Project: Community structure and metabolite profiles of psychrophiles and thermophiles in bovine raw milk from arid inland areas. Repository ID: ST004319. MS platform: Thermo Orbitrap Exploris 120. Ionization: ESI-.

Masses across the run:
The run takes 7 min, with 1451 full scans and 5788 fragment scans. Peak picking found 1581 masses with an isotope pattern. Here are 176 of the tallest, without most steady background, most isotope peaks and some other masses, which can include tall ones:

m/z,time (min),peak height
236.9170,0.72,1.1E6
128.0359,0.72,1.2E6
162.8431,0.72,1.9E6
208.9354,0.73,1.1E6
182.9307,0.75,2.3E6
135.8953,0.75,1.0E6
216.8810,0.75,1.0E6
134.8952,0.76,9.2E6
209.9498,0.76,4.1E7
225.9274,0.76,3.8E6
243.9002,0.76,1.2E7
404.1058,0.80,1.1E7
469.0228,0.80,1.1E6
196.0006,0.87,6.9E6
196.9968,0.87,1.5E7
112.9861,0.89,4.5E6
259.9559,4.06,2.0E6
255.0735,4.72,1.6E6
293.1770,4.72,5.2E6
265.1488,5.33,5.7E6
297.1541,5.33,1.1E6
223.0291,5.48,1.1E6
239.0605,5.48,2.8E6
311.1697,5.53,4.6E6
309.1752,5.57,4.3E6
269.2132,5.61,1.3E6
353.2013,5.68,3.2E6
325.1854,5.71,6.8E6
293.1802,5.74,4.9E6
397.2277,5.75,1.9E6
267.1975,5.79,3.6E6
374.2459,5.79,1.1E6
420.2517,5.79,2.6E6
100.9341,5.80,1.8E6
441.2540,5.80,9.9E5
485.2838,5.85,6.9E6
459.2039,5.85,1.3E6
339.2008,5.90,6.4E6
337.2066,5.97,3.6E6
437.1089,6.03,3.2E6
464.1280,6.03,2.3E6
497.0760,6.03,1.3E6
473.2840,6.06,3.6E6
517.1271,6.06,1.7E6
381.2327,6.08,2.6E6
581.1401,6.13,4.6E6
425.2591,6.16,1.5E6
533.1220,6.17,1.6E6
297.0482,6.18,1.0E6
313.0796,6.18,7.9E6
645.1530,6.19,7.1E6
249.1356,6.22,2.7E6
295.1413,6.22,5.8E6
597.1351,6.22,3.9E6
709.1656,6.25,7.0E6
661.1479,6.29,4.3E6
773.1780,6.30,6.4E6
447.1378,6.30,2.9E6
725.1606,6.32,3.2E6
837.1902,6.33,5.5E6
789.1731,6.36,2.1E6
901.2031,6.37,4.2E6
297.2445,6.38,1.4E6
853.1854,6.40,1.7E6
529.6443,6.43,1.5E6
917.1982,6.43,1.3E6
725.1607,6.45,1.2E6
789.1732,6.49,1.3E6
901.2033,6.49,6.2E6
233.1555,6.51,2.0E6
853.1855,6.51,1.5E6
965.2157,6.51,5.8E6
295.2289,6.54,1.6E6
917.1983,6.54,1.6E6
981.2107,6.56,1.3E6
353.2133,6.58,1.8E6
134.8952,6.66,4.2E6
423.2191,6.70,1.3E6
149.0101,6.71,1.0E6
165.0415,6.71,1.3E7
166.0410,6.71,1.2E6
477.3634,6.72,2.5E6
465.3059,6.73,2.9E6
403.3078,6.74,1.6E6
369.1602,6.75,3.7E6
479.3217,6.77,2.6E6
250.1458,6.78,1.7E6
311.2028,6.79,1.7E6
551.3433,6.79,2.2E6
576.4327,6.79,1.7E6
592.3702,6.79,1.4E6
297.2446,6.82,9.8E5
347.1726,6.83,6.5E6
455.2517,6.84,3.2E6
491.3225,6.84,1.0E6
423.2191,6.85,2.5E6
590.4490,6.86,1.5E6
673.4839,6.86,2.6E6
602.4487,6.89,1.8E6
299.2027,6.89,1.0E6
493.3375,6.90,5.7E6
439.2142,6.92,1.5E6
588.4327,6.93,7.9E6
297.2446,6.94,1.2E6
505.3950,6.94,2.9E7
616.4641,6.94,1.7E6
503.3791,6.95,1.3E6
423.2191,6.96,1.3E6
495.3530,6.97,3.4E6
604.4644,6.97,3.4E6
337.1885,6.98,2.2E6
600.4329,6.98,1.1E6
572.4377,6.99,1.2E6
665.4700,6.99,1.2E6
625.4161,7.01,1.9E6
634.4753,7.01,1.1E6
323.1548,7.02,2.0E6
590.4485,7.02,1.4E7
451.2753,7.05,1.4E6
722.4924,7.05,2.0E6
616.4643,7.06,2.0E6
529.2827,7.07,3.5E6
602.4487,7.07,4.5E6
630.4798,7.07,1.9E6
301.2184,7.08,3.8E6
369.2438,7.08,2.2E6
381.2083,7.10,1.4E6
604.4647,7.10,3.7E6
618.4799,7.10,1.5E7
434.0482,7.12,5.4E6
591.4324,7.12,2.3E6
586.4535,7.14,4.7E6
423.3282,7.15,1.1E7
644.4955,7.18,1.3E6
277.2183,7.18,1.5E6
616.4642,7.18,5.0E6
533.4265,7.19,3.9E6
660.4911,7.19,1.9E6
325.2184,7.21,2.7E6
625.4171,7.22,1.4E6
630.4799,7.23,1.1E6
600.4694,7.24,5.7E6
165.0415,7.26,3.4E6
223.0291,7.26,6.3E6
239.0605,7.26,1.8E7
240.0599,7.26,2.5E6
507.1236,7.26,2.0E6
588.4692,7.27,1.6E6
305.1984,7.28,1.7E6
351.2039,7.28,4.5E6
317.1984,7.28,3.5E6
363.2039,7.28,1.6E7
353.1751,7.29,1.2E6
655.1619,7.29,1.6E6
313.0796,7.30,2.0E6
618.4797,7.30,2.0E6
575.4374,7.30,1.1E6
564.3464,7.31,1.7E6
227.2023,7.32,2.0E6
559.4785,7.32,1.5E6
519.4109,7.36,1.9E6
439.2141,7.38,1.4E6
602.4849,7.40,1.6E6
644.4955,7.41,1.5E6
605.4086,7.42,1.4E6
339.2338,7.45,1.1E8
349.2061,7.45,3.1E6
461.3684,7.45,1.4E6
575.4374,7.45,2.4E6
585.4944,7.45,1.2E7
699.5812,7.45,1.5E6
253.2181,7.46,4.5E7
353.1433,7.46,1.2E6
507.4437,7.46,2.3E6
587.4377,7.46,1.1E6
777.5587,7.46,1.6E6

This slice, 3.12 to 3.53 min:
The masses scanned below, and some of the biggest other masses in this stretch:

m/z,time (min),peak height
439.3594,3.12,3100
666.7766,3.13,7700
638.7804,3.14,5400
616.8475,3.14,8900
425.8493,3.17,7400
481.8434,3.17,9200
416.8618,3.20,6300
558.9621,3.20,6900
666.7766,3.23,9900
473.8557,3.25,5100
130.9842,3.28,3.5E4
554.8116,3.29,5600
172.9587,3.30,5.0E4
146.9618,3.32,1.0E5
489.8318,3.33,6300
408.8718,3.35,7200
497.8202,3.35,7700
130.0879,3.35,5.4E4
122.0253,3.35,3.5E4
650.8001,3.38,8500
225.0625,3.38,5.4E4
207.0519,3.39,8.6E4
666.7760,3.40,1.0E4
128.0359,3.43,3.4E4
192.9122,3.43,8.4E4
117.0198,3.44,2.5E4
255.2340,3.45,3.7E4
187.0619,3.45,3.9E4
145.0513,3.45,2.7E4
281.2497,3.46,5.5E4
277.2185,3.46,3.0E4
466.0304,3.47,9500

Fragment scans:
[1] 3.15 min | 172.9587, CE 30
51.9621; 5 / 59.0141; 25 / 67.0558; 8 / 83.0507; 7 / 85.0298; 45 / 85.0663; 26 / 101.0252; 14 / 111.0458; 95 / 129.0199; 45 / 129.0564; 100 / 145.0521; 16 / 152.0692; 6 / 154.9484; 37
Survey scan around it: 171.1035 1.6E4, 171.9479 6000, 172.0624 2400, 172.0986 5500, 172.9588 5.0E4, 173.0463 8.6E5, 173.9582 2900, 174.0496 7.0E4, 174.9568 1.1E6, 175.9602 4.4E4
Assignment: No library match. Formula: undetermined. Precursor loses H2O to 154.9484. The spectrum may be mixed.

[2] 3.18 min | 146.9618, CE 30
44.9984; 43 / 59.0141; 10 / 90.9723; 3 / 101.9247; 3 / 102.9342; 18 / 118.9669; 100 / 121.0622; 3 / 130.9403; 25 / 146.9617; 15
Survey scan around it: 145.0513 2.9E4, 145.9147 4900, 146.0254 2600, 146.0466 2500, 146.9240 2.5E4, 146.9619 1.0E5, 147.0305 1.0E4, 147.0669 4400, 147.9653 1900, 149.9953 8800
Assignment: Likely inorganic or metal-containing ion. This scan alone may not settle the call.

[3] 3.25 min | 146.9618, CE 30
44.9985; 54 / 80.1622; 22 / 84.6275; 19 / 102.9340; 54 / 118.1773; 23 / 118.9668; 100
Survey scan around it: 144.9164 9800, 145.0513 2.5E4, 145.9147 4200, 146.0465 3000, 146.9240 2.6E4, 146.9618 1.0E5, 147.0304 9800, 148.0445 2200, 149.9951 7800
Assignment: Likely inorganic or metal-containing ion. This scan alone may not settle the call.

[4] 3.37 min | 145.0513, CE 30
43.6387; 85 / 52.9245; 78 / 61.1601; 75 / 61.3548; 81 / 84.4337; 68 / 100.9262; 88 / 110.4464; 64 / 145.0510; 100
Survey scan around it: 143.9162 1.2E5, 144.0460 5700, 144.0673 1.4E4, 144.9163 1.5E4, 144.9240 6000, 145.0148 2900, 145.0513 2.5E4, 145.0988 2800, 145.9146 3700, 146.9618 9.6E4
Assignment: Ion formula C6H9O4-; adduct and structure open. This scan alone may not settle the call. Much of the strong signal is not assigned to this ion. The spectrum may be mixed.

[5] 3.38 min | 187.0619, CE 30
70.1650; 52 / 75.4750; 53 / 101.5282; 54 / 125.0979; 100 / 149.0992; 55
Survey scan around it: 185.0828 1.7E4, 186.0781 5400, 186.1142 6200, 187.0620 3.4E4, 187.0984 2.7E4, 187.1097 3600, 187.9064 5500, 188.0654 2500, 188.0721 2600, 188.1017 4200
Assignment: Best ion formula, uncertain: C8H11O5-. This scan alone may not settle the call. Much of the strong signal is not assigned to this ion.

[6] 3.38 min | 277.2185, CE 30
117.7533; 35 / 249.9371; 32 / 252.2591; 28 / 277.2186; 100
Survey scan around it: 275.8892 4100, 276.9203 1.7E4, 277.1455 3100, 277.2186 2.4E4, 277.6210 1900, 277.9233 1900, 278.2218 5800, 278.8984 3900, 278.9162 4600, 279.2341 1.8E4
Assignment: Best ion formula, uncertain: C18H29O2-. This scan alone may not settle the call. The spectrum may be mixed.

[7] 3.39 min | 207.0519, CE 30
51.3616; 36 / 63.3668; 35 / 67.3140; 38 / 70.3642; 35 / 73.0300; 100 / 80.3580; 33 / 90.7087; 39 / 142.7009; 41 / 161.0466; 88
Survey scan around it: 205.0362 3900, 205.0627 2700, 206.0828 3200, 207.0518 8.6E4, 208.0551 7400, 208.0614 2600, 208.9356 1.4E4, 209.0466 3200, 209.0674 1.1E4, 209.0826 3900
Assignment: Ion formula C7H11O7-; adduct and structure open. Much of the strong signal is not assigned to this ion.

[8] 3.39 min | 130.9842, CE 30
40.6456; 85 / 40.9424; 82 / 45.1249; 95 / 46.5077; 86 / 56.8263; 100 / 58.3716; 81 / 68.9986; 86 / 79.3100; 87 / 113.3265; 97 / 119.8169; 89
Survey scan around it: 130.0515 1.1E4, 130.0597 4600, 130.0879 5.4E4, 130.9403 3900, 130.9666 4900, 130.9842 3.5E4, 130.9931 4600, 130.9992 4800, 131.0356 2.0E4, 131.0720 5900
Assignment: Reads as magnesium adduct ion (MgC2H3O5-). This scan alone may not settle the call. The spectrum may be mixed.

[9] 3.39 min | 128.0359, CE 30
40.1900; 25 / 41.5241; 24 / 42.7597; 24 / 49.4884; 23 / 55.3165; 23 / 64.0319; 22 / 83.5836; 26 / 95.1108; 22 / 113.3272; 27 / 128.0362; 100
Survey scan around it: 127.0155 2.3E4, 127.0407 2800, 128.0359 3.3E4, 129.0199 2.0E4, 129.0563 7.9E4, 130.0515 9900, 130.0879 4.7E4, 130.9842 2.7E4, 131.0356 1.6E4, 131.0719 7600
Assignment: Ion formula C5H6NO3-; adduct and structure open. This scan alone may not settle the call. Much of the strong signal is not assigned to this ion.

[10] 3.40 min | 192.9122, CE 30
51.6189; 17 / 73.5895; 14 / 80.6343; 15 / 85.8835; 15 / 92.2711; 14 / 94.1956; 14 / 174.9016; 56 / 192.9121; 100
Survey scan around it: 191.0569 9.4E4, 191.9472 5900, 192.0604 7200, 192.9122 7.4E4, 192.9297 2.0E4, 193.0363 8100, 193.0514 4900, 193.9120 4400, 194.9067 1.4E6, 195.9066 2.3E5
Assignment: Likely inorganic or metal-containing ion. This scan alone may not settle the call.

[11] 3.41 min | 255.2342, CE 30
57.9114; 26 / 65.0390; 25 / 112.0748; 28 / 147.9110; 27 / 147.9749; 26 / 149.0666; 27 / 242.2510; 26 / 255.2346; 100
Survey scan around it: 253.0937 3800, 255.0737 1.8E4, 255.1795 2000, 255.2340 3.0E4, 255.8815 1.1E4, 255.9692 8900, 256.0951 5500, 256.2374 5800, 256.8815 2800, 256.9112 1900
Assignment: Best ion formula, uncertain: C16H31O2-. This scan alone may not settle the call. Much of the strong signal is not assigned to this ion. The spectrum may be mixed.

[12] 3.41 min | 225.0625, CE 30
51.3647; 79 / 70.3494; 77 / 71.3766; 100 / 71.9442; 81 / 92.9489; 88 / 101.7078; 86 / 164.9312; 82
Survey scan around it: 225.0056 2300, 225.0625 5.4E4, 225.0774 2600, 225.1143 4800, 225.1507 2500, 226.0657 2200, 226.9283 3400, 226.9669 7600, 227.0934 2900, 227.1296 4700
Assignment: Best ion formula, uncertain: C7H13O8-. Much of the strong signal is not assigned to this ion.

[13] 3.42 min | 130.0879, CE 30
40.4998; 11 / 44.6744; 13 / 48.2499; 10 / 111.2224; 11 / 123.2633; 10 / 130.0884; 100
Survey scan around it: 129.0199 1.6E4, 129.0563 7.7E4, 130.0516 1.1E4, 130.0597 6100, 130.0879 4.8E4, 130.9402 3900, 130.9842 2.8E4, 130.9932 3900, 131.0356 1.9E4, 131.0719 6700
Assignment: Ion formula C6H12NO2-; adduct and structure open. This scan alone may not settle the call.

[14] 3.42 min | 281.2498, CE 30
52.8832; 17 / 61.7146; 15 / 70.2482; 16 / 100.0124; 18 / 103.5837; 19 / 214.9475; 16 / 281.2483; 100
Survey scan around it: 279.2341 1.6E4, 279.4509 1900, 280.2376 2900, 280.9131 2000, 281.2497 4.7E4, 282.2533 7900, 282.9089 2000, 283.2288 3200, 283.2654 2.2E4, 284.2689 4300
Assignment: Ion formula C18H33O2-; adduct and structure open. This scan alone may not settle the call. Much of the strong signal is not assigned to this ion.

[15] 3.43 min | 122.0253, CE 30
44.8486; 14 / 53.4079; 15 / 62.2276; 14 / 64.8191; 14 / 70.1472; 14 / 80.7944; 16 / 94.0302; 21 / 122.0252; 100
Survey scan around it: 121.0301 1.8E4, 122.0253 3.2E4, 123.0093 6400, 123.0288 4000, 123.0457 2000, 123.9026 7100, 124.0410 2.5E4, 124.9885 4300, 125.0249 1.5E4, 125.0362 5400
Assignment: Ion formula C6H4NO2-; adduct and structure open. This scan alone may not settle the call.

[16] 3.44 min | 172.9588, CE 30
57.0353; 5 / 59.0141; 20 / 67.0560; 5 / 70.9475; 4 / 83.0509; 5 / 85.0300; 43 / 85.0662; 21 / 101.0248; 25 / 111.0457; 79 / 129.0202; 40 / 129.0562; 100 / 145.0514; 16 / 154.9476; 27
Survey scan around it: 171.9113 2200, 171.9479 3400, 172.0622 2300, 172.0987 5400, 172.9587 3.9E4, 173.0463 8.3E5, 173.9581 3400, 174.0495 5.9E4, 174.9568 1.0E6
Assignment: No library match. Formula: undetermined. The spectrum may be mixed.

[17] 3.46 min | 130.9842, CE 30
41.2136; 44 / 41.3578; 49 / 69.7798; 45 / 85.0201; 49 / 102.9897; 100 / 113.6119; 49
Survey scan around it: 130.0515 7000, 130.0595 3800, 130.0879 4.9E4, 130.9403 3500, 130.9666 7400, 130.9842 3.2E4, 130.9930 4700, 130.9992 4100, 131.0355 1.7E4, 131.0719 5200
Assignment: Reads as magnesium adduct ion (MgC2H3O5-). This scan alone may not settle the call. The spectrum may be mixed.

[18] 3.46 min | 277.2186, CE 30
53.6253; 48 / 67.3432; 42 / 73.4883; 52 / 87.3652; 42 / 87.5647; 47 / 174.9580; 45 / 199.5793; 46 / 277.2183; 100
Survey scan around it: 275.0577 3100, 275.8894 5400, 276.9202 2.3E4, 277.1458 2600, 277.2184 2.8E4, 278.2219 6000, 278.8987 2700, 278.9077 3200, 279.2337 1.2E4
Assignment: Best ion formula, uncertain: C18H29O2-. This scan alone may not settle the call. Much of the strong signal is not assigned to this ion.

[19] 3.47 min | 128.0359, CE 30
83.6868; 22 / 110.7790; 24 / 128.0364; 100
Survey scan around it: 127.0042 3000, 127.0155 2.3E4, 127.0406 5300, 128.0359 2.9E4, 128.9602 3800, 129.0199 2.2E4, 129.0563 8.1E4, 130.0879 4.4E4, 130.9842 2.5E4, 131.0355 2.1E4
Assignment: Ion formula C5H6NO3-; adduct and structure open. This scan alone may not settle the call.

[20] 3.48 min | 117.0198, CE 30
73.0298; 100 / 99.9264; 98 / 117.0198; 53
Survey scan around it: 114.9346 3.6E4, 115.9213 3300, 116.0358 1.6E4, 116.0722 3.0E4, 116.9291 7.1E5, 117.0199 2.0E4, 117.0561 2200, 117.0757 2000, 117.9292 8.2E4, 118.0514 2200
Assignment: Likely Succinic acid, O=C(O)CCC(=O)O (C4H6O4, [M-H]-). The spectrum may be mixed.
Ranked candidates for C4H6O4 [M-H]-: Succinic acid, O=C(O)CCC(=O)O (0.75); none of these (0.25)
Assigned peaks: 117.0198 = C4H5O4- precursor; 73.0298 = C3H5O2- (CO2 lost)

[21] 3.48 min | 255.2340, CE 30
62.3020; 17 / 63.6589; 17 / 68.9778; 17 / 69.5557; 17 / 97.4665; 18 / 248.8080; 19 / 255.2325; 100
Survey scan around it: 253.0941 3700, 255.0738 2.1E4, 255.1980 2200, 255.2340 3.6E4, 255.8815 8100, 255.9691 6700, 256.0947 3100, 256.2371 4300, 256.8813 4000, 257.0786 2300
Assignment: Ion formula C16H31O2-; adduct and structure open. This scan alone may not settle the call. Much of the strong signal is not assigned to this ion. The spectrum may be mixed.

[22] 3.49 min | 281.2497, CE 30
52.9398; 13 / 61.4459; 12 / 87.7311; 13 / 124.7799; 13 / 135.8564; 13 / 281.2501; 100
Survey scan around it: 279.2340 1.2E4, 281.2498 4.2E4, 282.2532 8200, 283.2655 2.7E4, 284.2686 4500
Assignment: Best ion formula, uncertain: C18H33O2-. This scan alone may not settle the call.

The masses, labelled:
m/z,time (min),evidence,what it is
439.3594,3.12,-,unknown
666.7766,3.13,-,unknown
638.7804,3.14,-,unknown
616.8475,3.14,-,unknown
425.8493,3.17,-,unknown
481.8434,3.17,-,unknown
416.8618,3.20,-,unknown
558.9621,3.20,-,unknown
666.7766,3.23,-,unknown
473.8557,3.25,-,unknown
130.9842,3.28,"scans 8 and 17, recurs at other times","probably a magnesium adduct ion (perhaps background, or a peak's tail)"
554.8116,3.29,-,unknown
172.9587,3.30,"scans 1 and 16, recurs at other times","unknown (perhaps background, or a peak's tail)"
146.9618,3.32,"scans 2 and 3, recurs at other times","probably an inorganic or metal-containing ion (perhaps background, or a peak's tail)"
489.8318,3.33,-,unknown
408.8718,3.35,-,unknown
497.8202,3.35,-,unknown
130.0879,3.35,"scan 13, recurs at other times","probably C6H12NO2- (perhaps background, or a peak's tail)"
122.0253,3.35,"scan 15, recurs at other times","probably C6H4NO2- (perhaps background, or a peak's tail)"
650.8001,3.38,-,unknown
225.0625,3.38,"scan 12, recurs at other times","tentatively C7H13O8- (the spectrum may be mixed) (perhaps background, or a peak's tail)"
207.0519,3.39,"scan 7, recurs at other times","probably C7H11O7- (the spectrum may be mixed) (perhaps background, or a peak's tail)"
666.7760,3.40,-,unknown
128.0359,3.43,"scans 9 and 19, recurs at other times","probably C5H6NO3- (the spectrum may be mixed) (perhaps background, or a peak's tail)"
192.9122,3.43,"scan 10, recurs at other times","probably an inorganic or metal-containing ion (perhaps background, or a peak's tail)"
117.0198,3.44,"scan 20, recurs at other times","likely Succinic acid, C4H6O4 [M-H]- (the spectrum may be mixed) (perhaps background, or a peak's tail)"
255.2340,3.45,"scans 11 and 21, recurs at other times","tentatively C16H31O2- (the spectrum may be mixed) (perhaps background, or a peak's tail)"
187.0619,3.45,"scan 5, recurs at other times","tentatively C8H11O5- (the spectrum may be mixed) (perhaps background, or a peak's tail)"
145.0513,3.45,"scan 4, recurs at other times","probably C6H9O4- (the spectrum may be mixed) (perhaps background, or a peak's tail)"
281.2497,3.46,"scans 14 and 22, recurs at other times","probably C18H33O2- (the spectrum may be mixed) (perhaps background, or a peak's tail)"
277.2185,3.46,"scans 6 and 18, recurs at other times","tentatively C18H29O2- (the spectrum may be mixed) (perhaps background, or a peak's tail)"
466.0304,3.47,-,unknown